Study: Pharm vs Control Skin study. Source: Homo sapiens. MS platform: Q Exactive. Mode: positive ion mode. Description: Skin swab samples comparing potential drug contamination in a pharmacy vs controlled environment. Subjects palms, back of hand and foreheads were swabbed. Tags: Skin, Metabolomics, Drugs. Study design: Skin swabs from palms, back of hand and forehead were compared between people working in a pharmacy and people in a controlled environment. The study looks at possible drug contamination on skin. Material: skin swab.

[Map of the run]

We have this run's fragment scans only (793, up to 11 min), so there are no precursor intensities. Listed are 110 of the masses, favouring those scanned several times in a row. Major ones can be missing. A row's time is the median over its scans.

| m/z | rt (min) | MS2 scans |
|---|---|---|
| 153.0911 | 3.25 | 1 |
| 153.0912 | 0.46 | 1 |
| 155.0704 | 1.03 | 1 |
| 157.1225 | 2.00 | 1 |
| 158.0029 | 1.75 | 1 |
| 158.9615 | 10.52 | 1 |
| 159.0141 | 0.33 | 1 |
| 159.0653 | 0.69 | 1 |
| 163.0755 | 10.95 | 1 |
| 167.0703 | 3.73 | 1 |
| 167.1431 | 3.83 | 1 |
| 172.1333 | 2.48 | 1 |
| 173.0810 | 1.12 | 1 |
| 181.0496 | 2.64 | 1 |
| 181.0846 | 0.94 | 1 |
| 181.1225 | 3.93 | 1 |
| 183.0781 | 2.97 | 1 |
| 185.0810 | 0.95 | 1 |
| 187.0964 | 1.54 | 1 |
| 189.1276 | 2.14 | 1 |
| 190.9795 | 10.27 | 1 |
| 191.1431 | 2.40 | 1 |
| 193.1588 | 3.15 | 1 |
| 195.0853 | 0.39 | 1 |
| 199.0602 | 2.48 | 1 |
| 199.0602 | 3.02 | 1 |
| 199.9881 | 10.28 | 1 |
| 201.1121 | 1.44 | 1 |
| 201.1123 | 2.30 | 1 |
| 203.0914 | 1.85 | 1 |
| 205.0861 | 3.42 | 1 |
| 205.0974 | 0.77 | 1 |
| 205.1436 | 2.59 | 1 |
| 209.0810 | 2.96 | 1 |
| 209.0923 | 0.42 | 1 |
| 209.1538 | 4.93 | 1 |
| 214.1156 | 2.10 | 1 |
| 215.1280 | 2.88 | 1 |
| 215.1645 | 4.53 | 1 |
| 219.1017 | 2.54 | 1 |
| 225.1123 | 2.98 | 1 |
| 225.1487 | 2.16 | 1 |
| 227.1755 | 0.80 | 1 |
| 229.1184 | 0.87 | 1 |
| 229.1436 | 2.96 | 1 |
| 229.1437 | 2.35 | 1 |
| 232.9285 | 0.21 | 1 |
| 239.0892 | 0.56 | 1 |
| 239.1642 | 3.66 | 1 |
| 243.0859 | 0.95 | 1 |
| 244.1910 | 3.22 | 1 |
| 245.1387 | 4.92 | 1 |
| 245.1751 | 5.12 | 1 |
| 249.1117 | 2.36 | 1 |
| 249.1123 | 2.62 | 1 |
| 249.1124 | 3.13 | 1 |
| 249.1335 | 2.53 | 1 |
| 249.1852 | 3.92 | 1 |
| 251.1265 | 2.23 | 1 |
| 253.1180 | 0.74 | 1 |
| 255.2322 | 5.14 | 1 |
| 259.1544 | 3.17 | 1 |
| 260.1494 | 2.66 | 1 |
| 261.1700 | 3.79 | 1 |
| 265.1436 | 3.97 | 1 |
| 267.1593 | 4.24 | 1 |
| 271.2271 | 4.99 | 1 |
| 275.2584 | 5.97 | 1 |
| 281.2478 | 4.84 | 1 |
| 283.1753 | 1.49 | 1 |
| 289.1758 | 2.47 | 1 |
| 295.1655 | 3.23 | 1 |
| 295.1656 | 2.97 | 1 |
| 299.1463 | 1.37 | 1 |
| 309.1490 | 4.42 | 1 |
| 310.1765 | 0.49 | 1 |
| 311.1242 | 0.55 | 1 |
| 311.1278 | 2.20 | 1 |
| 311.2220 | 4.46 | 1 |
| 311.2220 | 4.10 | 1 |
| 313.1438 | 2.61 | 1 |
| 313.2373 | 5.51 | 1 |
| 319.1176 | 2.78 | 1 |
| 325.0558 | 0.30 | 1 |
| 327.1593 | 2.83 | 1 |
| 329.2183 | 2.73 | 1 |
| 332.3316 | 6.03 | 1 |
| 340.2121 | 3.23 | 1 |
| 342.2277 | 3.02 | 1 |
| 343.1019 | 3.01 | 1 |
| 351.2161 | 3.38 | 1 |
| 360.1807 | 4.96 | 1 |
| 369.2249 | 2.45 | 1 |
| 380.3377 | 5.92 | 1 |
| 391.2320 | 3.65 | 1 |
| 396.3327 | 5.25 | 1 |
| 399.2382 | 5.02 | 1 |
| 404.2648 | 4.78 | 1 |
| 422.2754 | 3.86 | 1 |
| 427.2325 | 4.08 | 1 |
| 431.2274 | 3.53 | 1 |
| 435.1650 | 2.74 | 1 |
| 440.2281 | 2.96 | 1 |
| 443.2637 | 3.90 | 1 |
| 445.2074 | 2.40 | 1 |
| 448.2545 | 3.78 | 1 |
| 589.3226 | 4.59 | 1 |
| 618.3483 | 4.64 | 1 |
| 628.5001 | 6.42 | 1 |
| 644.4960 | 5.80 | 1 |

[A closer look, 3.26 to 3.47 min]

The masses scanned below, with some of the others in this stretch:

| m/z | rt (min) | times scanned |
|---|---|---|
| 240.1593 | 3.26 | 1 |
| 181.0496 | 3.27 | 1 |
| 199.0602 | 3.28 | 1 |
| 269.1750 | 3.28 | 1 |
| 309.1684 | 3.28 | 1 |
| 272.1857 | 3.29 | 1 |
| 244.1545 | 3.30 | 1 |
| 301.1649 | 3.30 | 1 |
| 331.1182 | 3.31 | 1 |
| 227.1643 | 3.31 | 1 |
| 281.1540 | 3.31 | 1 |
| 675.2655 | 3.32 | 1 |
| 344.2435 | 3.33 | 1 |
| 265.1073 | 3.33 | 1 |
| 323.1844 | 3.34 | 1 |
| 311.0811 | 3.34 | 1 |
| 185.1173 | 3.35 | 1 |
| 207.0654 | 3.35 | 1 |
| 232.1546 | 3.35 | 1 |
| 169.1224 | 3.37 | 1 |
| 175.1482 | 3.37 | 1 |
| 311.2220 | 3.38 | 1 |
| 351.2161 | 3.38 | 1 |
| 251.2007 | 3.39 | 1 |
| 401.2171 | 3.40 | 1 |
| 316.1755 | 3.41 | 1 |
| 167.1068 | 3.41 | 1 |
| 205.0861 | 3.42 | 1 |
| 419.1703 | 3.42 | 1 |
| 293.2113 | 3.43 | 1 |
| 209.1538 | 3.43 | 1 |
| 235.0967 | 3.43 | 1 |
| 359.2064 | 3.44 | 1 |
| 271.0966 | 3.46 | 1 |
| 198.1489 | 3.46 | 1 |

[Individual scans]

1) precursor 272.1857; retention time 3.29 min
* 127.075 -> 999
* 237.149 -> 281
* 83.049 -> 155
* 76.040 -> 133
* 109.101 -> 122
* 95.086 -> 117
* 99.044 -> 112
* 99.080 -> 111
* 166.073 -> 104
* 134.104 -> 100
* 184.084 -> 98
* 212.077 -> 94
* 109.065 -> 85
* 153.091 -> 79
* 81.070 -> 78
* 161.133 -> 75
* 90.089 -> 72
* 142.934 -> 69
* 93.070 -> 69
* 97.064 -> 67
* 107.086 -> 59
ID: Composition C14H26NO4+; not identified further.

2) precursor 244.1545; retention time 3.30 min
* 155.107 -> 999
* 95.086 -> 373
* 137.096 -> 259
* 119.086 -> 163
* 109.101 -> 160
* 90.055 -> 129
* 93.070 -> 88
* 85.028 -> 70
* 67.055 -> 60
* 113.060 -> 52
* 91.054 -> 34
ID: Composition C12H22NO4+; not identified further.

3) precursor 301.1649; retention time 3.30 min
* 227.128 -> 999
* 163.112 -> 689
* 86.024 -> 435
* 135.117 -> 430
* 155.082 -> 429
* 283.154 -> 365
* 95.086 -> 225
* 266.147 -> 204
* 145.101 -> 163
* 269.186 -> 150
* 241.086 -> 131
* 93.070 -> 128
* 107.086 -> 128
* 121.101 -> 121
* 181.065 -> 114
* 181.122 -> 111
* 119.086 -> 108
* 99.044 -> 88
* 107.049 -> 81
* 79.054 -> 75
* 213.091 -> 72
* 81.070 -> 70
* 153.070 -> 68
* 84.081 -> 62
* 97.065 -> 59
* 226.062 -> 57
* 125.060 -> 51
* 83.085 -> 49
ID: Mass differences fit H2O to 283.154, C6H12O6 to 121.101. Likely formula C15H24O6 ([M+H]+, ion C15H25O6+).

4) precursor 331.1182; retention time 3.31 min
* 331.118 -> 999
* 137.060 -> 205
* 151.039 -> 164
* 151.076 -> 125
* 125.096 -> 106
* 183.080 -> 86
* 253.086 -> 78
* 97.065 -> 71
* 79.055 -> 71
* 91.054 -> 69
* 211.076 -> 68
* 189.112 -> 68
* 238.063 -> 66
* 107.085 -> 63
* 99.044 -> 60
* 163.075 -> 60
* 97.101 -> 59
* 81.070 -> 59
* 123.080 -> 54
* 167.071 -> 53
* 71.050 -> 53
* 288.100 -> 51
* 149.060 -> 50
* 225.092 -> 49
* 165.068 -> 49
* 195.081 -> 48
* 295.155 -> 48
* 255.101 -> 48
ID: Tentative composition C18H19O6+.

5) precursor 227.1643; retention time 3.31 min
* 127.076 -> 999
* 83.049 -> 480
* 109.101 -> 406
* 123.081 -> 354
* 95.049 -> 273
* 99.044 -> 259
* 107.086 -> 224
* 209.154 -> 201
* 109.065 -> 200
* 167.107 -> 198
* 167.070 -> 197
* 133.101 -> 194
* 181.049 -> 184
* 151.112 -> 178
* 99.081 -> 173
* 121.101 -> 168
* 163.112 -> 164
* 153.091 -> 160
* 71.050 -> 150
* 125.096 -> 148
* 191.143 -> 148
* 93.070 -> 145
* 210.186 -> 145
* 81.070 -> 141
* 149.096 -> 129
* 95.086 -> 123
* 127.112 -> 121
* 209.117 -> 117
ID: Likely formula C13H22O3 ([M+H]+, ion C13H23O3+).

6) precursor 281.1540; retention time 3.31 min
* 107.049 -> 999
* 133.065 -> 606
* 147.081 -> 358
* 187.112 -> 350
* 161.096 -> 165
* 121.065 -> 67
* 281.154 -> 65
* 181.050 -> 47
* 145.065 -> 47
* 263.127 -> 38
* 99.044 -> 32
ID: Composition C19H21O2+; not identified further.

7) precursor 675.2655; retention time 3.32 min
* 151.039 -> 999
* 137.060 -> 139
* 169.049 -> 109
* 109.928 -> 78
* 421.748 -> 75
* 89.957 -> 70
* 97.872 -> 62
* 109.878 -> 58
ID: Tentatively COc1cc(CC(CO)C(CO)Cc2ccc(OC3OC(COC(=O)c4ccc(O)c(OC)c4)C(O)C(O)C3O)c(OC)c2)ccc1O or a related isomer (C34H42O14, [M+H]+).
Ranked candidates for C34H42O14 [M+H]+:
COc1cc(CC(CO)C(CO)Cc2ccc(OC3OC(COC(=O)c4ccc(O)c(OC)c4)C(O)C(O)C3O)c(OC)c2)ccc1O: 41%
none of these: 59%

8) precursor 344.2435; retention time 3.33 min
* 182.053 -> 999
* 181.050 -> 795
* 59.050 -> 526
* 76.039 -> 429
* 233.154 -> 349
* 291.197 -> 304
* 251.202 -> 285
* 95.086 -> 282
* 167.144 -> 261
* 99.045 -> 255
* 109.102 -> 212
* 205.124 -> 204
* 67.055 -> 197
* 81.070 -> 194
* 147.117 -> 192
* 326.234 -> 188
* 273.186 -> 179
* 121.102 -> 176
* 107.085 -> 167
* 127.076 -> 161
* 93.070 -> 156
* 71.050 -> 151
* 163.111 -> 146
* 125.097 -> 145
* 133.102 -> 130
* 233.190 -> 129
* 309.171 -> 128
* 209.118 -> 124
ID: Mass differences fit H2O to 326.234. Composition C18H34NO5+; not identified further. Another ion of the same compound would help confirm this.

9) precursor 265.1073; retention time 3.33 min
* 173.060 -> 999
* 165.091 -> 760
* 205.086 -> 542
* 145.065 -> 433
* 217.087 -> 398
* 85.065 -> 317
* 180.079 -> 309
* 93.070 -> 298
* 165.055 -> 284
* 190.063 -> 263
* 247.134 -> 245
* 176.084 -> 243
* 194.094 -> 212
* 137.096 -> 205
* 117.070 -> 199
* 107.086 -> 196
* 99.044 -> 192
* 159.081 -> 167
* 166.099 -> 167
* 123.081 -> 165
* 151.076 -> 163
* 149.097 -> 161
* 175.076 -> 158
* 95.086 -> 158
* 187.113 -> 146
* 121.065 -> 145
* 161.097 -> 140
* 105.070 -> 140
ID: Composition C14H17O5+; not identified further.

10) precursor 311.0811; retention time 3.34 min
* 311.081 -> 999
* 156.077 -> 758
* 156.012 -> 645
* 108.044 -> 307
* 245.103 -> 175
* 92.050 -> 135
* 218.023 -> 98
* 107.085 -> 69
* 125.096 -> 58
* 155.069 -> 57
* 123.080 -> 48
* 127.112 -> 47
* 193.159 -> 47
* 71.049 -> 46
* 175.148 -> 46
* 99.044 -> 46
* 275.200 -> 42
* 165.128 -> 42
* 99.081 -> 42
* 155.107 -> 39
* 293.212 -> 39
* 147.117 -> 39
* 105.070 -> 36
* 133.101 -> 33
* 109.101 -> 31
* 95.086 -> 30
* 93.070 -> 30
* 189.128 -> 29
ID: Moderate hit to Sulfadimethoxine, COc1nc(NS(=O)(=O)c2ccc(N)cc2)cc(OC)n1; C12H14N4O4S as [M+H]+. The formula is firmer than the structure. Alternative with the same formula: Sulfadoxine (COc1ncnc(NS(=O)(=O)c2ccc(N)cc2)c1OC). Compound class: Benzenoids / Benzene and substituted derivatives.

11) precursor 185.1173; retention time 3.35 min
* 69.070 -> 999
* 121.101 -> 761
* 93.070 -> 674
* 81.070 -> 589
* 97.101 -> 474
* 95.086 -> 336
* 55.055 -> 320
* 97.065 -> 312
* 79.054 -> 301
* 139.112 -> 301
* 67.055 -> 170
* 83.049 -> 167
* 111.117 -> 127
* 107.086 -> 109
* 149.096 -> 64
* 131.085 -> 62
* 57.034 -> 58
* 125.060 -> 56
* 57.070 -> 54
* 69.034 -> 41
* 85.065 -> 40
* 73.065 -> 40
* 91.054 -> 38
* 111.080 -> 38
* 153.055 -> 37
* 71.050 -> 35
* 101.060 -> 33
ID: Likely formula C10H16O3 ([M+H]+, ion C10H17O3+).
Ranked candidates:
Sebacic acid, O=C(O)CCCCCCCCC(=O)O as [M+H-H2O]+: 18%
oxacycloundecane-2,11-dione, O=C1CCCCCCCCC(=O)O1 as [M+H]+: 3%
none of these: 79%

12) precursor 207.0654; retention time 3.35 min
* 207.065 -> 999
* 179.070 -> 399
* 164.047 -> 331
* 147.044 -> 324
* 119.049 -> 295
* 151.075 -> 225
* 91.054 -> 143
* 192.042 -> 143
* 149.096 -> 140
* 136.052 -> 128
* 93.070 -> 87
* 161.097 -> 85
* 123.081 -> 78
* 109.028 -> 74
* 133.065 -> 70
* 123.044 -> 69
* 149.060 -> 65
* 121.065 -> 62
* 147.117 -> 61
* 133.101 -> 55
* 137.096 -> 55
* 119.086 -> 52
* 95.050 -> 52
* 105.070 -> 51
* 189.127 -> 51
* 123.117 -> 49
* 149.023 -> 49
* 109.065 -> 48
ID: Composition C11H11O4+; not identified further.

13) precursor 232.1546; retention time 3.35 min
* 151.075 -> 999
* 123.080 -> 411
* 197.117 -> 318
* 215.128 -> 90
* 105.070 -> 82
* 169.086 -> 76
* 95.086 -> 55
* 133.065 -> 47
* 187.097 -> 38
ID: Composition C11H22NO4+; not identified further.

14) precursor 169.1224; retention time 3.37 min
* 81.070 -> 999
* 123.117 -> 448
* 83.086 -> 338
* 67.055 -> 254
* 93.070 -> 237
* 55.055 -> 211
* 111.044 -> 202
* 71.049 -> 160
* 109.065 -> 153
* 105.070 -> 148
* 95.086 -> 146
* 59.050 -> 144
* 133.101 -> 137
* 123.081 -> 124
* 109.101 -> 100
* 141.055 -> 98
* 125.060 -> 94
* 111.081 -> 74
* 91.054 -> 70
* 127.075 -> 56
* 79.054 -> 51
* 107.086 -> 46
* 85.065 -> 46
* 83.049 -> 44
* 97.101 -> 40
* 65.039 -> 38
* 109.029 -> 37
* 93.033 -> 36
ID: Composition C10H17O2+; not identified further.

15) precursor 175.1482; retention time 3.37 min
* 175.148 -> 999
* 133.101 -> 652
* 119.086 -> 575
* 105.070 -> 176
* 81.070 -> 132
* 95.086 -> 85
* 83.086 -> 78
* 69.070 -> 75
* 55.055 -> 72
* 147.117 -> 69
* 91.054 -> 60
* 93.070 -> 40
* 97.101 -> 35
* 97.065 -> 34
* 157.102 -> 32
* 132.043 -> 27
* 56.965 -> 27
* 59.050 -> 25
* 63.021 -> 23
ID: Composition C13H19+; not identified further.

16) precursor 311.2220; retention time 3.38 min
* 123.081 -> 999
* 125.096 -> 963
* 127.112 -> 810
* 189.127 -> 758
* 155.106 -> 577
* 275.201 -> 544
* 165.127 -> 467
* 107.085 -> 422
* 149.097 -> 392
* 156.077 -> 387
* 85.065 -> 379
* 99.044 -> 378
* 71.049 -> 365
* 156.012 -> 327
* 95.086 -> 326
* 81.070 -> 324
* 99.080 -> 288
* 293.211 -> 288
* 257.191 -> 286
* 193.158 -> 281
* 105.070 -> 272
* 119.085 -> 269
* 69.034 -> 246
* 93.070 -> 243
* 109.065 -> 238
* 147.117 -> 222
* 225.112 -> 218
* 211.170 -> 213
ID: Composition C18H31O4+; not identified further.

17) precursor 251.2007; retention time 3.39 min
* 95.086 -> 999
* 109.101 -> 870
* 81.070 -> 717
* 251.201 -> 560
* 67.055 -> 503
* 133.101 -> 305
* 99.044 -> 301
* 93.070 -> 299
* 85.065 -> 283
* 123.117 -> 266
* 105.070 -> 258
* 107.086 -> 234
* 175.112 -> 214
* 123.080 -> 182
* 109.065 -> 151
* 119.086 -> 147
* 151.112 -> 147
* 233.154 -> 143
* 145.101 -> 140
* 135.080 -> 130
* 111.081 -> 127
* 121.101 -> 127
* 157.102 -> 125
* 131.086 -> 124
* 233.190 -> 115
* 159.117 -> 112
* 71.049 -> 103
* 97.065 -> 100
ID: Composition C16H27O2+; not identified further.

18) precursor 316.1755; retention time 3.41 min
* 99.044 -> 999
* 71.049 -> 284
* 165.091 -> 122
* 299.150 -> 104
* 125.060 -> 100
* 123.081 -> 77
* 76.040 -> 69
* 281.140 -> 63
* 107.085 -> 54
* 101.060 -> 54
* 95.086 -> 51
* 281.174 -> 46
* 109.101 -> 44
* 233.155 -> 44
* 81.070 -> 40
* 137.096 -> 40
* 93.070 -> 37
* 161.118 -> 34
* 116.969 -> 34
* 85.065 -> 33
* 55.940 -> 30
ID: Composition C15H26NO6+; not identified further.

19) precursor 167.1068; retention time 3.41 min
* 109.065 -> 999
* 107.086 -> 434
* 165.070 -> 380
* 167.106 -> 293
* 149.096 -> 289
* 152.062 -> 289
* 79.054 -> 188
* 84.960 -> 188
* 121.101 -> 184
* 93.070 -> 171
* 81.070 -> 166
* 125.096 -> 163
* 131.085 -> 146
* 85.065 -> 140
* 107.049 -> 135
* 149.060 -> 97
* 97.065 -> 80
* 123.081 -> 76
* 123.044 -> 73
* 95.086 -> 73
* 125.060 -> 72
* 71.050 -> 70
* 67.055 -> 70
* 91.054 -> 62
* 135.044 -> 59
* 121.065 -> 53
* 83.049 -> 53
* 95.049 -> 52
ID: Composition C10H15O2+; not identified further.

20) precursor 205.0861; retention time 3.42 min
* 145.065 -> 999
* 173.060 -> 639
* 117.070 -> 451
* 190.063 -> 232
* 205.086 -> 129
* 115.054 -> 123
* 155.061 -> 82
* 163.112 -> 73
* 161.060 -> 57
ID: Level 3: related to the [M+H-H2O]+ ion of Sinapyl alcohol, COc1cc(C=CCO)cc(OC)c1O, with +C (+12.0000 Da). (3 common, 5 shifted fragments) Ion formula C12H13O3+. The scaffold is a hypothesis.

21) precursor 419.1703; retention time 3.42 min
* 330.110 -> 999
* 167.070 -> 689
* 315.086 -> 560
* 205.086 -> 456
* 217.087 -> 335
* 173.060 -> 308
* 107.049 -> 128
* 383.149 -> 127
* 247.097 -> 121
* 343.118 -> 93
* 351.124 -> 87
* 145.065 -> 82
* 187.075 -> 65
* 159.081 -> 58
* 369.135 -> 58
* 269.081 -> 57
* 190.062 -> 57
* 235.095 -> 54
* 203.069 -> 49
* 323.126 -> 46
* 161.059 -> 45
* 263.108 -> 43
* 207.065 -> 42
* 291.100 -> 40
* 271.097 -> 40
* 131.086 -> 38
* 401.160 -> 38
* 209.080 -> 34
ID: Formula C22H26O8, ion [M+H]+. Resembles syringaresinol (COc1cc(C2OCC3C(c4cc(OC)c(O)c(OC)c4)OCC23)cc(OC)c1O) but not peak for peak; possibly an isomer. Compound class: Lignans, neolignans and related compounds / Furanoid lignans.

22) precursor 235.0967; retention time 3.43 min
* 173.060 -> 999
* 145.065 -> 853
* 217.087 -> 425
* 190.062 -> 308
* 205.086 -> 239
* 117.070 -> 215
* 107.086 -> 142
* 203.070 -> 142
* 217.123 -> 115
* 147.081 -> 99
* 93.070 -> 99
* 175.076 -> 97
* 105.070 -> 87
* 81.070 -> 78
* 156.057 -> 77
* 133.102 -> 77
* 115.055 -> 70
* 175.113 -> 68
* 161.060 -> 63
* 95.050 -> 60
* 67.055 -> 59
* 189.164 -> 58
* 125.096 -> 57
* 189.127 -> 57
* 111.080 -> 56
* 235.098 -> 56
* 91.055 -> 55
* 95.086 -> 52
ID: Composition C13H15O4+; not identified further.

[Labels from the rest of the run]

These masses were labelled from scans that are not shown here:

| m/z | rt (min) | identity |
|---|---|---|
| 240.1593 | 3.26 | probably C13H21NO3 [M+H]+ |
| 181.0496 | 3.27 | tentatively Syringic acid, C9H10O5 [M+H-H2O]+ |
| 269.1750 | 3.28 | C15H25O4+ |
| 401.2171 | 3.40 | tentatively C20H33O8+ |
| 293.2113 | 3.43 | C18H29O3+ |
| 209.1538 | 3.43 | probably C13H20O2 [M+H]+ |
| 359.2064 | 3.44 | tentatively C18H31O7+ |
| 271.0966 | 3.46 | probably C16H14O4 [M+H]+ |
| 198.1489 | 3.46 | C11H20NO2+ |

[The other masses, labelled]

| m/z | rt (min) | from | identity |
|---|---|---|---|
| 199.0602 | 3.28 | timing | probably [M+H]+ of the molecule that gives 181.0496 (tentatively Syringic acid) |
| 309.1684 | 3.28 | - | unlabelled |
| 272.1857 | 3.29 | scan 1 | C14H26NO4+ |
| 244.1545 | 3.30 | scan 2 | C12H22NO4+ |
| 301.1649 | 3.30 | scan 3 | probably C15H24O6 [M+H]+ |
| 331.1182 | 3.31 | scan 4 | tentatively C18H19O6+ |
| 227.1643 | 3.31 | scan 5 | probably C13H22O3 [M+H]+ |
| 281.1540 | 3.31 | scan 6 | C19H21O2+ |
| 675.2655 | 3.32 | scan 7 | tentatively COc1cc(CC(CO)C(CO)Cc2ccc(OC3OC(COC(=O)c4ccc(O)c(OC)c4)C(O)C(O)C3O)c(OC)c2)ccc1O or an isomer, C34H42O14 [M+H]+ |
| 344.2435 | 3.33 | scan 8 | probably C18H34NO5+ |
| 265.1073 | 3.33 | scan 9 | C14H17O5+ |
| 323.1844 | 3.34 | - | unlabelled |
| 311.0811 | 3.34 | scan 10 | tentatively Sulfadimethoxine or an isomer, C12H14N4O4S [M+H]+, often an added standard |
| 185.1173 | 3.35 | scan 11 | probably C10H16O3 [M+H]+ |
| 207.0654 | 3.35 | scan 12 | C11H11O4+ |
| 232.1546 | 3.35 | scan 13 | C11H22NO4+ |
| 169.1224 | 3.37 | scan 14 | C10H17O2+ |
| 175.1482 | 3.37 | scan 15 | C13H19+ |
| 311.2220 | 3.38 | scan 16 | C18H31O4+ |
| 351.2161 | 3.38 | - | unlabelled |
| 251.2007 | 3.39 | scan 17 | C16H27O2+ |
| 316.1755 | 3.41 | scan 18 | C15H26NO6+ |
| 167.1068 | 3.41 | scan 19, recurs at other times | C10H15O2+ (perhaps background, or a peak's tail) |
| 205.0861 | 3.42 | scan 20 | C12H13O3+ |
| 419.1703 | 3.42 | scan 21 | tentatively syringaresinol or an isomer, C22H26O8 [M+H]+ |
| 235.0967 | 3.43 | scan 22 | C13H15O4+ |

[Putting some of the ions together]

- At 3.27 min, 2 masses probably come from one molecule, tentatively Syringic acid (C9H10O5): 181.0496 [M+H-H2O]+ and 199.0602 [M+H]+.